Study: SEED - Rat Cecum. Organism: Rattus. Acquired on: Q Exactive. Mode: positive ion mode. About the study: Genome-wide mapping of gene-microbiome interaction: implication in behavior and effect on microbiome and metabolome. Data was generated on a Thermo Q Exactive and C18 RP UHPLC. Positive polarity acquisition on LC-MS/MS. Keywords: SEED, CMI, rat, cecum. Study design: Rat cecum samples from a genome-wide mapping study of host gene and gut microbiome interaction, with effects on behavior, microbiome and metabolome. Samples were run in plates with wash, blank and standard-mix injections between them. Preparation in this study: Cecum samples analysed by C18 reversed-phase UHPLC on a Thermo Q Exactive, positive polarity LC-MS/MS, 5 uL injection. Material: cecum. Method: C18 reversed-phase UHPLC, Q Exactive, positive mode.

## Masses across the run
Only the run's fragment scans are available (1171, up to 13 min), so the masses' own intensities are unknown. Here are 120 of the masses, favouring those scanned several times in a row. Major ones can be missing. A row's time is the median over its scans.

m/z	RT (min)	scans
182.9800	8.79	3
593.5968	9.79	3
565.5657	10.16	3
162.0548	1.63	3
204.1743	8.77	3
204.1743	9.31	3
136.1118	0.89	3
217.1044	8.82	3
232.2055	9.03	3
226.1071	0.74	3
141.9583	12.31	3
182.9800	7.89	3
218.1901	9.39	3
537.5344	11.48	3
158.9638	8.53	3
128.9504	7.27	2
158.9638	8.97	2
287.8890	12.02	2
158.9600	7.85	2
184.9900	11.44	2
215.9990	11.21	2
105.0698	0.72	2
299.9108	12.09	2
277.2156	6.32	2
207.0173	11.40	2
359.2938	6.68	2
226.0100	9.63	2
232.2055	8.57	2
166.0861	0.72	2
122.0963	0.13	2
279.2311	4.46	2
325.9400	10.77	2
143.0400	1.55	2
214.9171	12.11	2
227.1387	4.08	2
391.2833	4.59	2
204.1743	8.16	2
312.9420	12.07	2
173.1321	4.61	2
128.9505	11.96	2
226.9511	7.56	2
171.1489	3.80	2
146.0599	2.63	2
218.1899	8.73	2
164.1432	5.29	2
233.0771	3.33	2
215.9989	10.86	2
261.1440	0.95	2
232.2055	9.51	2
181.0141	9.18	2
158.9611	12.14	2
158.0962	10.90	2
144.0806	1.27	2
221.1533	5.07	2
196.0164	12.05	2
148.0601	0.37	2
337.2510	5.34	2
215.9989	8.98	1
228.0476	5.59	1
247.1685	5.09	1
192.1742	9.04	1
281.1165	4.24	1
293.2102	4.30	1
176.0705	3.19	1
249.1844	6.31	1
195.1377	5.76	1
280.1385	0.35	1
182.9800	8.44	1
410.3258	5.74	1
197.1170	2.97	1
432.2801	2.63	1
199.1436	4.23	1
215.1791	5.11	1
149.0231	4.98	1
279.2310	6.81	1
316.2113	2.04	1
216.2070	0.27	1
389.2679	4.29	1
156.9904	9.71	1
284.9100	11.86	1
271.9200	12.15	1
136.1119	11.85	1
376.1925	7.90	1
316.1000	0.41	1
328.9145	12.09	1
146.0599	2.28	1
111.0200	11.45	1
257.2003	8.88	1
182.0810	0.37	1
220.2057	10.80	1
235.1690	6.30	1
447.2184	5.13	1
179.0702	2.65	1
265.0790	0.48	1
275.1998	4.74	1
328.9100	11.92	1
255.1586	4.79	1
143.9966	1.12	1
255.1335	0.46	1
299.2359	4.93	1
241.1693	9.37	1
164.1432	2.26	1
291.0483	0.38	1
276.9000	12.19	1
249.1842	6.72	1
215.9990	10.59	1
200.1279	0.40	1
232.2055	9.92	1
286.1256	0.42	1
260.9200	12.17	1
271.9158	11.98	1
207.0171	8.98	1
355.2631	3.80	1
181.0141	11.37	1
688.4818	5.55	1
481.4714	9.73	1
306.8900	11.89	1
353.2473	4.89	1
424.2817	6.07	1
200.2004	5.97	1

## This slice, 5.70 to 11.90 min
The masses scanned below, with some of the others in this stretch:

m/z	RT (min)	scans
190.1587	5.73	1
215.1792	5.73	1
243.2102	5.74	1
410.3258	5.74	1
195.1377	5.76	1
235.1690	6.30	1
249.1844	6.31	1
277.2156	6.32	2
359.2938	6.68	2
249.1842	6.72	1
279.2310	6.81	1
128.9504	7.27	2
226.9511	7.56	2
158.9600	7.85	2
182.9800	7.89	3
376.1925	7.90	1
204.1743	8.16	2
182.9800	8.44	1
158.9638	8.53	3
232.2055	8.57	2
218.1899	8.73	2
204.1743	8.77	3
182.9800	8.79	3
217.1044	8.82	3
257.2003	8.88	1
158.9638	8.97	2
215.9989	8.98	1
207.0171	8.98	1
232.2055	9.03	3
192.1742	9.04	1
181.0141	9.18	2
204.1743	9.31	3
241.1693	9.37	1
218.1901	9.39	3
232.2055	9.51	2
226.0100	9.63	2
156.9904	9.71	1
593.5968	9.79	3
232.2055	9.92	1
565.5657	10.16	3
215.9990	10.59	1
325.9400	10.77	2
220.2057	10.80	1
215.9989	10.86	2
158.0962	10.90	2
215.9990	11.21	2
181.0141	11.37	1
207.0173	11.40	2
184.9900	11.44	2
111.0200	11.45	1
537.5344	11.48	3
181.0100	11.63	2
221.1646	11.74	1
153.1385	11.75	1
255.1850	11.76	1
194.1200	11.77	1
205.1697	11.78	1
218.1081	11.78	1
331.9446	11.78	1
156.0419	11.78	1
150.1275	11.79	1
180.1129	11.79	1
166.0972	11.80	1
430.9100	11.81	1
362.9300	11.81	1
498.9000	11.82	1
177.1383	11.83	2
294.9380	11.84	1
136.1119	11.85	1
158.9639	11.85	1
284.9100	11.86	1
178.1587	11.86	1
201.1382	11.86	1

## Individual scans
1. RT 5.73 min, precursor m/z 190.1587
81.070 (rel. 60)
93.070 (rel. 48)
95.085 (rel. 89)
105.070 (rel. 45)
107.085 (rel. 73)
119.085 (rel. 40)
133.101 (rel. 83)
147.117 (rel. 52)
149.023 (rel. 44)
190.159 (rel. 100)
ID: Ion formula C13H20N+; adduct and structure open. Confidence 0.93.
Assigned peaks: 81.070 C6H9+; 93.070 C7H9+ (C6H11N lost); 95.085 C7H11+ (C6H9N lost); 105.070 C8H9+ (C5H11N lost); 107.085 C8H11+ (C5H9N lost); 119.085 C9H11+ (C4H9N lost); 133.101 C10H13+ (C3H7N lost); 147.117 C11H15+ (C2H5N lost); 190.159 C13H20N+ precursor

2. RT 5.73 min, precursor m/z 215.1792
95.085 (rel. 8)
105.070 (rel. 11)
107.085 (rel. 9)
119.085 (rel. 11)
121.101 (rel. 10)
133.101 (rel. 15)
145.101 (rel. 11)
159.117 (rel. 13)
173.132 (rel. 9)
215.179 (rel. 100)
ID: Ion formula C16H23+; adduct and structure open. Confidence 1.00.
Assigned peaks: 95.085 C7H11+; 105.070 C8H9+; 107.085 C8H11+; 119.085 C9H11+ (C7H12 lost); 121.101 C9H13+ (C7H10 lost); 133.101 C10H13+ (C6H10 lost); 145.101 C11H13+ (C5H10 lost); 159.117 C12H15+ (C4H8 lost); 173.132 C13H17+ (C3H6 lost); 215.179 C16H23+ precursor

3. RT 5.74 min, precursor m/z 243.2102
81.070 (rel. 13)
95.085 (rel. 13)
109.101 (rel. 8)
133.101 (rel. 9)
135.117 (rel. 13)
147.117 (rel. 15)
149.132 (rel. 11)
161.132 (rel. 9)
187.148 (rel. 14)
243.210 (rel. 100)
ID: Ion formula C18H27+; adduct and structure open. Confidence 1.00.
Assigned peaks: 81.070 C6H9+; 95.085 C7H11+; 109.101 C8H13+; 133.101 C10H13+; 135.117 C10H15+; 147.117 C11H15+ (C7H12 lost); 149.132 C11H17+ (C7H10 lost); 161.132 C12H17+ (C6H10 lost); 187.148 C14H19+ (C4H8 lost); 243.210 C18H27+ precursor

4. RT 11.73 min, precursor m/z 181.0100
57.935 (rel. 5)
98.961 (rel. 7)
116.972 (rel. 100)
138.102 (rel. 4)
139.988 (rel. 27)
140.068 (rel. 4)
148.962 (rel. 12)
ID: Reads as inorganic or metal-containing ion. Confidence 0.80.

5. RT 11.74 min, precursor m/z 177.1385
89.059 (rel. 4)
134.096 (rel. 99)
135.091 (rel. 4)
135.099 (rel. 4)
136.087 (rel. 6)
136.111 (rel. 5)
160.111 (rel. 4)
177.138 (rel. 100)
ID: Likely formula C11H16N2 ([M+H]+, ion C11H17N2+). Confidence 0.88.
Chance of each structure for C11H16N2 [M+H]+: 1-(3-Methylphenyl)piperazine, Cc1cccc(N2CCNCC2)c1 0.20; 1-(4-methylphenyl)piperazine, Cc1ccc(N2CCNCC2)cc1 0.05; Ortho-Methylphenylpiperazine, Cc1ccccc1N1CCNCC1 0.03; 1-methyl-3-phenylpiperazine, CN1CCNC(c2ccccc2)C1 0.03; not listed 0.69
Assigned peaks: 134.096 C9H12N+ (C2H5N lost); 135.091 C8H11N2+ (C3H6 lost); 136.111 C9H14N+ (C2H3N lost); 177.138 C11H17N2+ precursor

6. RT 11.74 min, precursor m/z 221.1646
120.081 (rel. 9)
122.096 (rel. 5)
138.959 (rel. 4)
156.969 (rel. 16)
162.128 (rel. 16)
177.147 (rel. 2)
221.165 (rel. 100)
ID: Tentative composition C13H21N2O+. This scan alone may not settle the call. Confidence 0.87.
Assigned peaks: 120.081 C8H10N+; 122.096 C8H12N+ (C5H9NO lost); 162.128 C11H16N+ (C2H5NO lost); 221.165 C13H21N2O+ precursor

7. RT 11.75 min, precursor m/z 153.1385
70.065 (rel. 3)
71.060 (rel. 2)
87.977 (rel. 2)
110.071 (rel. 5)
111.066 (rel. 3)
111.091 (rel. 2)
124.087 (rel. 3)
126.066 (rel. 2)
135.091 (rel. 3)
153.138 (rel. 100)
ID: Ion formula C9H17N2+; adduct and structure open. This scan alone may not settle the call.

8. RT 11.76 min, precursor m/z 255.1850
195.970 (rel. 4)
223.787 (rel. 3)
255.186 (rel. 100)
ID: Tentative composition C17H23N2+. This scan alone may not settle the call.

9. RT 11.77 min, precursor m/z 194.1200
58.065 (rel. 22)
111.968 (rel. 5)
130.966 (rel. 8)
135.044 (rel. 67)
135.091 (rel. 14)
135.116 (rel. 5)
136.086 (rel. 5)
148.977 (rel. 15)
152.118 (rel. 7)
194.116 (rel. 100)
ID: Fragments with one fitting formula: 58.065 C3H8N+.

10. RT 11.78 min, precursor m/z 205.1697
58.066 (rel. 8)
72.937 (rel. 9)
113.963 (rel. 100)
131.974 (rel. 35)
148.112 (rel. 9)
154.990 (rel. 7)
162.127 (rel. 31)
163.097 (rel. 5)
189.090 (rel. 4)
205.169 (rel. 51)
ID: Ion formula C13H21N2+; adduct and structure open. This scan alone may not settle the call. Some main peaks are unassigned, so the spectrum may be mixed.

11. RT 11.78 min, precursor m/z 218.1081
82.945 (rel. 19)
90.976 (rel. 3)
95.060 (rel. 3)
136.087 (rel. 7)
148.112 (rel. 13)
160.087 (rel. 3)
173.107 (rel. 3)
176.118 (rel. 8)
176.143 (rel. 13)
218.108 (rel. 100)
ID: Fragments with one fitting formula: 95.060 C5H7N2+.

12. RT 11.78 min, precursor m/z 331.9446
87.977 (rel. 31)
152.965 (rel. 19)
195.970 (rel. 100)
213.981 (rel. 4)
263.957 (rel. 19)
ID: Reads as inorganic or metal-containing ion. Confidence 0.80.

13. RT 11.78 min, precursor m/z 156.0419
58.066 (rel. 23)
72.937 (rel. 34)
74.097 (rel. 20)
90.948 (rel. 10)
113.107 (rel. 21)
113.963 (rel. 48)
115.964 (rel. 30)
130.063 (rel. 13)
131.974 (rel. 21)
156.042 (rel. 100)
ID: Reads as inorganic or metal-containing ion. This scan alone may not settle the call. Confidence 0.78.

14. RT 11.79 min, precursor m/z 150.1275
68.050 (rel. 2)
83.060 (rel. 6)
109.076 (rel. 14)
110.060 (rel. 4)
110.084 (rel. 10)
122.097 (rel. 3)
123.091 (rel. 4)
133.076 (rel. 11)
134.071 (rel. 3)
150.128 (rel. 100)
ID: Ion formula C10H16N+; adduct and structure open.

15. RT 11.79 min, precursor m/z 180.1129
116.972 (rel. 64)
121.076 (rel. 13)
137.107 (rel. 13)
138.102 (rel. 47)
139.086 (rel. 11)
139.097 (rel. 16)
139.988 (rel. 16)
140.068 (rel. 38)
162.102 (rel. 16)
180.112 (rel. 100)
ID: Tentative composition C9H14N3O+.

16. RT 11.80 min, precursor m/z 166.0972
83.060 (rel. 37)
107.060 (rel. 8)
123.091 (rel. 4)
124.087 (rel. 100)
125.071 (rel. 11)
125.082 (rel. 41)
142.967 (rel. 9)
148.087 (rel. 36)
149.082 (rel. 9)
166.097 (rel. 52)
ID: Likely formula C8H11N3O ([M+H]+, ion C8H12N3O+). Confidence 0.87.
Chance of each structure for C8H11N3O [M+H]+: N-(2,5-dimethylpyrimidin-4-yl)acetamide, CC(=O)Nc1nc(C)ncc1C (in silico) 0.09; CC(=O)Nc1cnc(C)nc1C (in silico) 0.04; CC(=O)Nc1nc(C)cnc1C (in silico) 0.04; not listed 0.83
Assigned peaks: 83.060 C4H7N2+ (C4H5NO lost); 107.060 C6H7N2+ (C2H5NO lost); 124.087 C6H10N3+ (C2H2O lost); 125.071 C6H9N2O+ (C2H3N lost); 148.087 C8H10N3+ (H2O lost); 166.097 C8H12N3O+ precursor

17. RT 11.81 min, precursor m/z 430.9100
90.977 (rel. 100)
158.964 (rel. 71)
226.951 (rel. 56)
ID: Reads as salt cluster ion. Confidence 0.80.

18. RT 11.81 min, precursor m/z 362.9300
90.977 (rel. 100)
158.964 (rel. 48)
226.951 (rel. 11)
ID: Reads as salt cluster ion. Confidence 0.97.

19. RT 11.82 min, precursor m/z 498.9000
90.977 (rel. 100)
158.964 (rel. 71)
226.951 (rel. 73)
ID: Reads as salt cluster ion. Confidence 0.96.

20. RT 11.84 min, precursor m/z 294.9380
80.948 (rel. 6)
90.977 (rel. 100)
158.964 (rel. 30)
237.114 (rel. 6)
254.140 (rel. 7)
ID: Reads as salt cluster ion. Confidence 0.80.

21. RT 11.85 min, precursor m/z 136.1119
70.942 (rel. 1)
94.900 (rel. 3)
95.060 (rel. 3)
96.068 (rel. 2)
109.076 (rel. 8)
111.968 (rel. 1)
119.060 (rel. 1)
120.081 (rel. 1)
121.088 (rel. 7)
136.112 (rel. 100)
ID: Ion formula C9H14N+; adduct and structure open.

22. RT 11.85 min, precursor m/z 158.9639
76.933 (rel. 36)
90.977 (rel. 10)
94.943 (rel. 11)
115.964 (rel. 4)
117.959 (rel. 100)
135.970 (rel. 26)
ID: Reads as salt cluster ion. Confidence 0.80.

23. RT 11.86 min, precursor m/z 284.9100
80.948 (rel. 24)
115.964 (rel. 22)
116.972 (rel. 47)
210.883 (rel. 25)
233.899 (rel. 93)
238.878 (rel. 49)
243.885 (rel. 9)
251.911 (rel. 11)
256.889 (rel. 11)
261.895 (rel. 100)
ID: Reads as inorganic or metal-containing ion. Confidence 0.80.

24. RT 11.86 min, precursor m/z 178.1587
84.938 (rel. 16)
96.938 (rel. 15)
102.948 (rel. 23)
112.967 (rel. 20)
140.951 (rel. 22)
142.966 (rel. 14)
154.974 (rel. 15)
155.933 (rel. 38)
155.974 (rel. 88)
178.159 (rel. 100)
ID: Reads as inorganic or metal-containing ion. Confidence 0.80.

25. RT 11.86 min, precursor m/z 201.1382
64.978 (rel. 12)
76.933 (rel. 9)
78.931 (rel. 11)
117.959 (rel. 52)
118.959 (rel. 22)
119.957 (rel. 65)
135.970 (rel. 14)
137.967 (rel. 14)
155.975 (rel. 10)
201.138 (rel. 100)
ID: Reads as inorganic or metal-containing ion. Confidence 0.80.

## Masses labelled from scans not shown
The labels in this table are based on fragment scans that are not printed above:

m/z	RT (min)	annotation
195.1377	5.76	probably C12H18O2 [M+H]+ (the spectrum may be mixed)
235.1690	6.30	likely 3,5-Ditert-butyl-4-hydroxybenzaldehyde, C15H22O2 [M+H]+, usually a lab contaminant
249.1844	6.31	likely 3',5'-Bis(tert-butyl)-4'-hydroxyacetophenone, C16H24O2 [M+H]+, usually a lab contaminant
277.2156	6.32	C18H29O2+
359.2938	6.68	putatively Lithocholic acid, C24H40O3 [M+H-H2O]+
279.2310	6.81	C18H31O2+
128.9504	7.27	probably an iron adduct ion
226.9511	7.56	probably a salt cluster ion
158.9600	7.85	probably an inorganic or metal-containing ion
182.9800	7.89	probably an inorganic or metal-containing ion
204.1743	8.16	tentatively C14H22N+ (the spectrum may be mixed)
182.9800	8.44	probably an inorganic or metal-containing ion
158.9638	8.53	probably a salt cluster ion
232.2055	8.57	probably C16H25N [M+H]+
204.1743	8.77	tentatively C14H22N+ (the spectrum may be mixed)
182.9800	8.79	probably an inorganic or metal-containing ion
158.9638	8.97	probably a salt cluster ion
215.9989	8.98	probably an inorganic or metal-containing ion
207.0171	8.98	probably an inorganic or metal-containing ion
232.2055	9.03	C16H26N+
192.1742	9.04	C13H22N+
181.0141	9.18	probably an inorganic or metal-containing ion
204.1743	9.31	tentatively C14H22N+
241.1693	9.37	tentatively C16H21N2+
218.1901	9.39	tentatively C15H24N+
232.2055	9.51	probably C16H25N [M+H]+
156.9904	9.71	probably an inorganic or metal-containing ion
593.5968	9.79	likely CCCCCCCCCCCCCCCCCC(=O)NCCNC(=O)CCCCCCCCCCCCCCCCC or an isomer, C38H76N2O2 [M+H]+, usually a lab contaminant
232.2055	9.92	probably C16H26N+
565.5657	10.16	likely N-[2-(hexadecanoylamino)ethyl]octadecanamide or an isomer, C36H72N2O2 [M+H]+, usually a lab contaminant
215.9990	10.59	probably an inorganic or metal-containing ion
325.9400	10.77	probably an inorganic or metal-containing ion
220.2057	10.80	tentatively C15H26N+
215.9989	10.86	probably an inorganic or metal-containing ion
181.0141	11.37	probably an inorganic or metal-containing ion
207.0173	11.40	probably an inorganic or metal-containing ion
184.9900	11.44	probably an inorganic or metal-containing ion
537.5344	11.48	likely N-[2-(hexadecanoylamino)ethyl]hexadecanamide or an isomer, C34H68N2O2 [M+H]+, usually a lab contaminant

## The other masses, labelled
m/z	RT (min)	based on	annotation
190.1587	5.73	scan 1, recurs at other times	C13H20N+ (perhaps background, or a peak's tail)
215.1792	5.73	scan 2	C16H23+
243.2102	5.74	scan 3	C18H27+
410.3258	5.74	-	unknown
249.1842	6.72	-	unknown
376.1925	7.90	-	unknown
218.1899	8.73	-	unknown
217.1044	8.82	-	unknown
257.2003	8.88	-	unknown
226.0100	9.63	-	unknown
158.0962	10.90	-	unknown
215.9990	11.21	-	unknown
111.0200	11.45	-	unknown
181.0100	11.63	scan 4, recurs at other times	probably an inorganic or metal-containing ion (perhaps background, or a peak's tail)
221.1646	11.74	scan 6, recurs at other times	tentatively C13H21N2O+ (perhaps background, or a peak's tail)
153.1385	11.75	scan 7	probably C9H17N2+
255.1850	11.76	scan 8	tentatively C17H23N2+
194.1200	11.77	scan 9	unknown
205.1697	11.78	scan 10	probably C13H21N2+ (the spectrum may be mixed)
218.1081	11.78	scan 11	unknown
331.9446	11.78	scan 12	probably an inorganic or metal-containing ion
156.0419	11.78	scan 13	probably an inorganic or metal-containing ion
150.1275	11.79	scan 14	probably C10H16N+
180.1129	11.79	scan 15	tentatively C9H14N3O+
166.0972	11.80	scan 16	probably C8H11N3O [M+H]+
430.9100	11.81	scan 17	probably a salt cluster ion
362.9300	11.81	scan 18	probably a salt cluster ion
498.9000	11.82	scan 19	probably a salt cluster ion
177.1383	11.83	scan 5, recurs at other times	probably C11H16N2 [M+H]+ (perhaps background, or a peak's tail)
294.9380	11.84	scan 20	probably a salt cluster ion
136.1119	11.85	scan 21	probably C9H14N+
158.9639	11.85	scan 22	probably a salt cluster ion
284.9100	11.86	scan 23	probably an inorganic or metal-containing ion
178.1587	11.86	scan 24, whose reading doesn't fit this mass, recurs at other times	unknown (perhaps background, or a peak's tail)
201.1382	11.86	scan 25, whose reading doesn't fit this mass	unknown